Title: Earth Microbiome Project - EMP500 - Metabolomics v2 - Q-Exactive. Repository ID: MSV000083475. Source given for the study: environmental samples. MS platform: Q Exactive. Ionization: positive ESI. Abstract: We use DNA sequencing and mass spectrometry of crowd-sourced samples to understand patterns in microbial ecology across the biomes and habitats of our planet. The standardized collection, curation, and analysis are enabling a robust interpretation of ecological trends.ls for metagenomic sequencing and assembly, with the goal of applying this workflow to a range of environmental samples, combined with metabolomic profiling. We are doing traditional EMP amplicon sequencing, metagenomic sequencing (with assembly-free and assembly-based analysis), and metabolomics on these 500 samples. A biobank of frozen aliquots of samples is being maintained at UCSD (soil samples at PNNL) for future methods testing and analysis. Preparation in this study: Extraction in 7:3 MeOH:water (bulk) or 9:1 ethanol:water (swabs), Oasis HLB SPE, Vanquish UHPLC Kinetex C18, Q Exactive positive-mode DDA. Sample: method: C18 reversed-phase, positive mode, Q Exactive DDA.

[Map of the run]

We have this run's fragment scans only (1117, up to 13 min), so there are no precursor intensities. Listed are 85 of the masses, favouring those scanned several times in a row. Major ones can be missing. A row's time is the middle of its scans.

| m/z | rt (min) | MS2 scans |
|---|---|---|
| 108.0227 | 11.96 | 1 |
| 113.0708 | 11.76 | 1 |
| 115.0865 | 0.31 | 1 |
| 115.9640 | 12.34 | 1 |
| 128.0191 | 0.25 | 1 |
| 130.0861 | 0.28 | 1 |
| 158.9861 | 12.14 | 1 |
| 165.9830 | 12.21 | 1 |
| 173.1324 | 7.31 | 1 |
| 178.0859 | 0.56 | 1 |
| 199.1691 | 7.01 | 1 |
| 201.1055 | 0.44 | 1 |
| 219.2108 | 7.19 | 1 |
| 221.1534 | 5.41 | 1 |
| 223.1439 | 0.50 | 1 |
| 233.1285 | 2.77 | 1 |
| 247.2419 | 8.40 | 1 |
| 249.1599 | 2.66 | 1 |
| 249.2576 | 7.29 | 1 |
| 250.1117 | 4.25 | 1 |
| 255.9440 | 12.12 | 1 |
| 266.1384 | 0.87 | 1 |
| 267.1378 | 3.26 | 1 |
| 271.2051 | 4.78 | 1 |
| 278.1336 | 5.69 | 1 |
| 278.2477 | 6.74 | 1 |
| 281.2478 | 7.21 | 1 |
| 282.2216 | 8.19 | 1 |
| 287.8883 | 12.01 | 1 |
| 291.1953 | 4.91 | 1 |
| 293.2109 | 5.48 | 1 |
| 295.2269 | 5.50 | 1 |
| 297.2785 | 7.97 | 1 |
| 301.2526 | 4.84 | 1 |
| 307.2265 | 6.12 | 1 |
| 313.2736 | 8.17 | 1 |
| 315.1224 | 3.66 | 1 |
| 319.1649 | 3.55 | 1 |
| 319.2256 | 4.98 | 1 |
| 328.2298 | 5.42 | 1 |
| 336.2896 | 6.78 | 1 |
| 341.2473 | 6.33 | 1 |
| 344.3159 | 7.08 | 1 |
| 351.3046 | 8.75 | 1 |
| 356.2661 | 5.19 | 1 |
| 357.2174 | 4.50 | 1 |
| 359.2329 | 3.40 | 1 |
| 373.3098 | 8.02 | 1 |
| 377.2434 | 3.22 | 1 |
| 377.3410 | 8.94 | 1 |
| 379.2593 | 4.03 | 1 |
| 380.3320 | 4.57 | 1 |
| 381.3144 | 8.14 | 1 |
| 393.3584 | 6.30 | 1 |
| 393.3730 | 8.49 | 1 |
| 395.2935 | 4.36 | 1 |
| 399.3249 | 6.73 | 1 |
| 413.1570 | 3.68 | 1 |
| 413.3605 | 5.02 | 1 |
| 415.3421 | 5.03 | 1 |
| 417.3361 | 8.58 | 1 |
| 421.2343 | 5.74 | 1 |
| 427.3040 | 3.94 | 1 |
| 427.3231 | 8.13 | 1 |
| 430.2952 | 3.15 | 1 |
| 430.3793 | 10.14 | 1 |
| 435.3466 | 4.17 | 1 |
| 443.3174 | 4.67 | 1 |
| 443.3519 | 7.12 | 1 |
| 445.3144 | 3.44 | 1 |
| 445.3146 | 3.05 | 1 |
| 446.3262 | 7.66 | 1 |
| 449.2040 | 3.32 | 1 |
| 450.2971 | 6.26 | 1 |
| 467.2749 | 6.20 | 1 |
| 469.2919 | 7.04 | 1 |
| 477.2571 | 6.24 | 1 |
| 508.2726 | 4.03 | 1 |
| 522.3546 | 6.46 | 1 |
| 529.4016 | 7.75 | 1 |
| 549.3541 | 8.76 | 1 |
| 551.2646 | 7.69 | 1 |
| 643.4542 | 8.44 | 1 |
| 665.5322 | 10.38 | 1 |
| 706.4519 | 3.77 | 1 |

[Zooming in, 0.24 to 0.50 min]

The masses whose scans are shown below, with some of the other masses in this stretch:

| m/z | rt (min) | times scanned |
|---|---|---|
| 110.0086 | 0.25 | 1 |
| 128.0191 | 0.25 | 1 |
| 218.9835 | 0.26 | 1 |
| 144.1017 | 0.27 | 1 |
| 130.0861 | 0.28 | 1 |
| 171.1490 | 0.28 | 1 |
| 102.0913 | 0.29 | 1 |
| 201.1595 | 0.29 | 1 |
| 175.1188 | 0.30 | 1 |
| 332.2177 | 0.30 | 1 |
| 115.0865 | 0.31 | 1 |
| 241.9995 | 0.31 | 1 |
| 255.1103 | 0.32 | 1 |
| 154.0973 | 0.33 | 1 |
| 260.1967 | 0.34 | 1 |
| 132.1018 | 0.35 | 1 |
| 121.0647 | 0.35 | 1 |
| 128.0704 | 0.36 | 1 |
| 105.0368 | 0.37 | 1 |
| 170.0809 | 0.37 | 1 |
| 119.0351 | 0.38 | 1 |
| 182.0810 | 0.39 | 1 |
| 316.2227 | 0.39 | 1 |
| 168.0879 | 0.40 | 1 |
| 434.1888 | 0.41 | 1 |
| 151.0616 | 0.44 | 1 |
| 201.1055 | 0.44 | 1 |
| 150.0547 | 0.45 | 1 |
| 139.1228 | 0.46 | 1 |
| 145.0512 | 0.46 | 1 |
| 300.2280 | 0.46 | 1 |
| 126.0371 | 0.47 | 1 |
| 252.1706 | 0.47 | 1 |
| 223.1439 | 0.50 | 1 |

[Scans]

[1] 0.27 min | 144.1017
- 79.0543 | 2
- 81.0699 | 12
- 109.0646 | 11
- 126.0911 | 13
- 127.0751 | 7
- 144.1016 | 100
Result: The ion is C7H14NO2+. Estimated probability 1.00.
Peaks:
- 79.0543 = C6H7+
- 81.0699 = C6H9+ (CH5NO2 lost)
- 109.0646 = C7H9O+ (H2O + NH3 lost)
- 126.0911 = C7H12NO+ (H2O lost)
- 127.0751 = C7H11O2+ (NH3 lost)
- 144.1016 = C7H14NO2+ precursor

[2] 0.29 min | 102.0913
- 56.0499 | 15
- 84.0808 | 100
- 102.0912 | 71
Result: The ion is C5H12NO+. Estimated probability 1.00.
Peaks:
- 56.0499 = C3H6N+ (C2H6O lost)
- 84.0808 = C5H10N+ (H2O lost)
- 102.0912 = C5H12NO+ precursor

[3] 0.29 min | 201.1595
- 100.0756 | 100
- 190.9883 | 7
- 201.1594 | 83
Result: The ion is C10H21N2O2+. Estimated probability 0.94.
Peaks:
- 100.0756 = C5H10NO+ (C5H11NO lost)
- 201.1594 = C10H21N2O2+ precursor

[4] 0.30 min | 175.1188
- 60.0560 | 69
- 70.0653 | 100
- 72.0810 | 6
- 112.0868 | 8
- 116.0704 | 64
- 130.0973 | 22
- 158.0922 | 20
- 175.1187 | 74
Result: Arginine, C6H14N4O2, [M+H]+, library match (level 2). SMILES NC(N)=NCCCC(N)C(=O)O.
Peaks:
- 70.0653 = C4H8N+ (C2H7N3O2 lost)
- 72.0810 = C4H10N+ (C2H5N3O2 lost)
- 112.0868 = C5H10N3+ (CH5NO2 lost)
- 116.0704 = C5H10NO2+ (*CCCC(N)C(=O)O)
- 130.0973 = C5H12N3O+ (CH3NO lost)
- 158.0922 = C6H12N3O2+ (NH3 lost)
- 175.1187 = C6H15N4O2+ precursor

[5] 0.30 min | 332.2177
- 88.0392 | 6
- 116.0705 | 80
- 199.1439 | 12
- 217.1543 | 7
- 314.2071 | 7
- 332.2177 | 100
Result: The ion is C15H30N3O5+. Estimated probability 0.98.
Peaks:
- 88.0392 = C3H6NO2+
- 116.0705 = C5H10NO2+
- 199.1439 = C10H19N2O2+ (C5H11NO3 lost)
- 217.1543 = C10H21N2O3+ (C5H9NO2 lost)
- 314.2071 = C15H28N3O4+ (H2O lost)
- 332.2177 = C15H30N3O5+ precursor

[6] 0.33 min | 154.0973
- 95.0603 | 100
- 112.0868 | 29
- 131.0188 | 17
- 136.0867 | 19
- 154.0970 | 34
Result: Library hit: N-Acetylhistamine; C7H11N3O; [M+H]+; CC(=O)NCCc1c[nH]cn1. Isomers are not excluded.
Peaks:
- 95.0603 = C5H7N2+ (*CCc1c[nH]cn1)
- 112.0868 = C5H10N3+ (C2H2O lost)
- 136.0867 = C7H10N3+ (H2O lost)
- 154.0970 = C7H12N3O+ precursor

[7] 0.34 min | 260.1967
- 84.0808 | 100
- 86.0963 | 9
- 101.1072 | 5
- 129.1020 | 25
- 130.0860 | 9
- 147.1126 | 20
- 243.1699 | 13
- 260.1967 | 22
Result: Putatively H-Lys-Leu-OH (C12H25N3O3, [M+H]+): CC(C)CC(NC(=O)C(N)CCCCN)C(=O)O The spectrum does not separate it from Lysyl-Isoleucine (CCC(C)C(NC(=O)C(N)CCCCN)C(=O)O).
Peaks:
- 84.0808 = C5H10N+ (C7H16N2O3 lost)
- 86.0963 = C5H12N+ (C7H14N2O3 lost)
- 101.1072 = C5H13N2+ (C7H13NO3 lost)
- 129.1020 = C6H13N2O+ (C6H13NO2 lost)
- 130.0860 = C6H12NO2+ (C6H14N2O lost)
- 147.1126 = C6H15N2O2+ (C6H11NO lost)
- 243.1699 = C12H23N2O3+ (NH3 lost)
- 260.1967 = C12H26N3O3+ precursor

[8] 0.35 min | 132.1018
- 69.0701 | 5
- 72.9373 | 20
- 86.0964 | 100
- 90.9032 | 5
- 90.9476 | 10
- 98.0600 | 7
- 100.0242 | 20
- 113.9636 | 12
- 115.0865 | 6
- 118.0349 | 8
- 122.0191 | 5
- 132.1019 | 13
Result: The ion is C6H14NO2+. Estimated probability 1.00. Class: Carboxylic acids and derivatives. Possibly formed in the source.
Peaks:
- 69.0701 = C5H9+ (CH5NO2 lost)
- 86.0964 = C5H12N+ (CH2O2 lost)
- 98.0600 = C5H8NO+
- 132.1019 = C6H14NO2+ precursor

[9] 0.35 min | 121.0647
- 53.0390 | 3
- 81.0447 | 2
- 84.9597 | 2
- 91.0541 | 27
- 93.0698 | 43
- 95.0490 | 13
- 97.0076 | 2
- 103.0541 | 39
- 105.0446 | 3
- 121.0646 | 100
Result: The ion is C8H9O+. Estimated probability 1.00.
Peaks:
- 53.0390 = C4H5+ (C4H4O lost)
- 91.0541 = C7H7+ (CH2O lost)
- 93.0698 = C7H9+ (CO lost)
- 95.0490 = C6H7O+ (C2H2 lost)
- 103.0541 = C8H7+ (H2O lost)
- 121.0646 = C8H9O+ precursor

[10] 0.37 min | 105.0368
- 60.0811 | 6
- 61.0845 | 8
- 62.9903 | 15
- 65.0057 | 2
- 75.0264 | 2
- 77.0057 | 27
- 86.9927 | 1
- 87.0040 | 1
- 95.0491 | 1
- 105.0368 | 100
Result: Best ion formula, uncertain: C4H9OS+. This spectrum alone may not be enough to confirm it. Estimated probability 0.84.
Ranked candidates for C4H8OS [M+H]+:
- tetrahydrothiophene 1-oxide, O=S1CCCC1 (28%)
- something else (72%)
Peaks:
- 62.9903 = CH3OS+ (C3H6 lost)
- 65.0057 = CH5OS+ (C3H4 lost)
- 75.0264 = C3H7S+ (CH2O lost)
- 77.0057 = C2H5OS+ (C2H4 lost)
- 105.0368 = C4H9OS+ precursor

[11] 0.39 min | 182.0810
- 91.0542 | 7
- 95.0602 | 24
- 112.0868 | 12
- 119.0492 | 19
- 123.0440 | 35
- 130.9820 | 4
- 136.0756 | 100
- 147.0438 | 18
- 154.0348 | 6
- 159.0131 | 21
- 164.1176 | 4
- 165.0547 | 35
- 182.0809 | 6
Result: Tentative: Tyrosine (C9H11NO3, [M+H]+), NC(Cc1ccc(O)cc1)C(=O)O, or a close isomer.
Peaks:
- 91.0542 = C7H7+ (C2H5NO3 lost)
- 119.0492 = C8H7O+ (CH5NO2 lost)
- 123.0440 = C7H7O2+ (C2H5NO lost)
- 136.0756 = C8H10NO+ (CH2O2 lost)
- 147.0438 = C9H7O2+ (H2O + NH3 lost)
- 165.0547 = C9H9O3+ (NH3 lost)
- 182.0809 = C9H12NO3+ precursor

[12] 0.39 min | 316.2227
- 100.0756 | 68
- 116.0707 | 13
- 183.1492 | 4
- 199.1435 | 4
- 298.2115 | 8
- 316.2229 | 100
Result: Best ion formula, uncertain: C15H30N3O4+. Estimated probability 0.74.
Peaks:
- 100.0756 = C5H10NO+
- 116.0707 = C5H10NO2+
- 183.1492 = C10H19N2O+ (C5H11NO3 lost)
- 199.1435 = C10H19N2O2+ (C5H11NO2 lost)
- 298.2115 = C15H28N3O3+ (H2O lost)
- 316.2229 = C15H30N3O4+ precursor

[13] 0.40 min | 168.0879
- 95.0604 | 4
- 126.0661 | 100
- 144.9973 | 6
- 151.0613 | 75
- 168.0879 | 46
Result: Ion C6H10N5O+, likely [M+H]+ of C6H9N5O; structure open. Estimated probability 0.99.
Peaks:
- 95.0604 = C5H7N2+ (CH3N3O lost)
- 126.0661 = C5H8N3O+ (CH2N2 lost)
- 151.0613 = C6H7N4O+ (NH3 lost)
- 168.0879 = C6H10N5O+ precursor

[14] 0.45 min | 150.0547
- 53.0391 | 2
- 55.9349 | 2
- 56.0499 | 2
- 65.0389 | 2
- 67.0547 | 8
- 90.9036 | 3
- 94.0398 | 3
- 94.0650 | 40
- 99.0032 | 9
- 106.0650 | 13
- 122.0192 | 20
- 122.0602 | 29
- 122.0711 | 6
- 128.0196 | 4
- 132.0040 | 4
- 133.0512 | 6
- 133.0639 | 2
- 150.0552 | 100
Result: The ion is C8H8NO2+. Estimated probability 1.00.
Ranked candidates for C8H9NO3 [M+H-H2O]+:
- Pyridoxal, Cc1ncc(CO)c(C=O)c1O (42%)
- something else (58%)
Peaks:
- 53.0391 = C4H5+ (C4H3NO2 lost)
- 65.0389 = C5H5+ (C3H3NO2 lost)
- 67.0547 = C5H7+ (C3HNO2 lost)
- 94.0650 = C6H8N+ (C2O2 lost)
- 106.0650 = C7H8N+ (CO2 lost)
- 122.0602 = C7H8NO+ (CO lost)
- 133.0512 = C8H7NO+•
- 150.0552 = C8H8NO2+ precursor

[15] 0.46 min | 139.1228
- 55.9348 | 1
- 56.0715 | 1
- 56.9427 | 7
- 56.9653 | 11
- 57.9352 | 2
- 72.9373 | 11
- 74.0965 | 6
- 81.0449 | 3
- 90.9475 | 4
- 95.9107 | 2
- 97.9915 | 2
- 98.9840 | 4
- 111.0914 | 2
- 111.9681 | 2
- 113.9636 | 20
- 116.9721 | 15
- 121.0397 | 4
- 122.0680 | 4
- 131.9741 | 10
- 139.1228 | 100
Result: Reads as inorganic or metal-containing ion. Estimated probability 0.80.

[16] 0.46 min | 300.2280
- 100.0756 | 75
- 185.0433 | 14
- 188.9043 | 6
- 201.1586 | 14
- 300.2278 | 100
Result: Best ion formula, uncertain: C15H30N3O3+. Another ion of the same compound would help confirm this. Estimated probability 0.59.
Peaks:
- 100.0756 = C5H10NO+
- 300.2278 = C15H30N3O3+ precursor

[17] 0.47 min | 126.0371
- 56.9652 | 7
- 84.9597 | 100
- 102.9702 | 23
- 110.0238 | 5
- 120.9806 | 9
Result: The ion is C6H8NS+. A better scan would help confirm this. Much of the strong signal is not assigned to this ion.

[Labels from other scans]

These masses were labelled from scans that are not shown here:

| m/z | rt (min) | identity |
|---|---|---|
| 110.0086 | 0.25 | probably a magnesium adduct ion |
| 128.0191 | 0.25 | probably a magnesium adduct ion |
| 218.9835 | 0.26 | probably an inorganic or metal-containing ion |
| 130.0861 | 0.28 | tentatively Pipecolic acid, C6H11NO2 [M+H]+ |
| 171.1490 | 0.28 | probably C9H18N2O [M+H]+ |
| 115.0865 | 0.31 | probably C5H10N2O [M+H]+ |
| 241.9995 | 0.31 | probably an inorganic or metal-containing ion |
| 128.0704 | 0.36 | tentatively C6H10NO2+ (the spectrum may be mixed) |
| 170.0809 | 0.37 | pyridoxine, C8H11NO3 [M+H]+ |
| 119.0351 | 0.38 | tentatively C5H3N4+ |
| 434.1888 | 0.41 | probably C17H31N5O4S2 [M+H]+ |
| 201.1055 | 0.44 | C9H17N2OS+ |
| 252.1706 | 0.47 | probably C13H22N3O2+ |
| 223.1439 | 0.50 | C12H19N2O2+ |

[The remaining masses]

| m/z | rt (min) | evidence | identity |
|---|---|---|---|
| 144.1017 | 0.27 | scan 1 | C7H14NO2+ |
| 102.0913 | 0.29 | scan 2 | C5H12NO+ |
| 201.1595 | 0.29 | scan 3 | C10H21N2O2+ |
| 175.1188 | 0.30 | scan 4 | putatively Arginine, C6H14N4O2 [M+H]+ |
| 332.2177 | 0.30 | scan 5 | C15H30N3O5+ |
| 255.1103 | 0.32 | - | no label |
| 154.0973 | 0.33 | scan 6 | putatively N-Acetylhistamine, C7H11N3O [M+H]+ |
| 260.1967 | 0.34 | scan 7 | putatively H-Lys-Leu-OH or an isomer, C12H25N3O3 [M+H]+ |
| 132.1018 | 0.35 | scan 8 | C6H14NO2+ |
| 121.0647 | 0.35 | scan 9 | C8H9O+ |
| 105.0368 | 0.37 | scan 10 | tentatively C4H9OS+ |
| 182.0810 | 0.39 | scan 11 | tentatively Tyrosine or an isomer, C9H11NO3 [M+H]+ |
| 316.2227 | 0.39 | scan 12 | tentatively C15H30N3O4+ |
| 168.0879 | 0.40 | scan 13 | probably C6H9N5O [M+H]+ |
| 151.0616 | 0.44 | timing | probably [M+H-NH3]+ of the molecule that gives 168.0879 (C6H9N5O) |
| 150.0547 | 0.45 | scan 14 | C8H8NO2+ |
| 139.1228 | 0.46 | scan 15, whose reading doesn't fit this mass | no label |
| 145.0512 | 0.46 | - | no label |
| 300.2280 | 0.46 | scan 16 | tentatively C15H30N3O3+ |
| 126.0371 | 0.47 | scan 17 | probably C6H8NS+ (the spectrum may be mixed) |

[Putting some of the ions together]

- At 0.40 min, 2 masses probably come from one molecule, C6H9N5O: 168.0879 [M+H]+ and 151.0616 [M+H-NH3]+.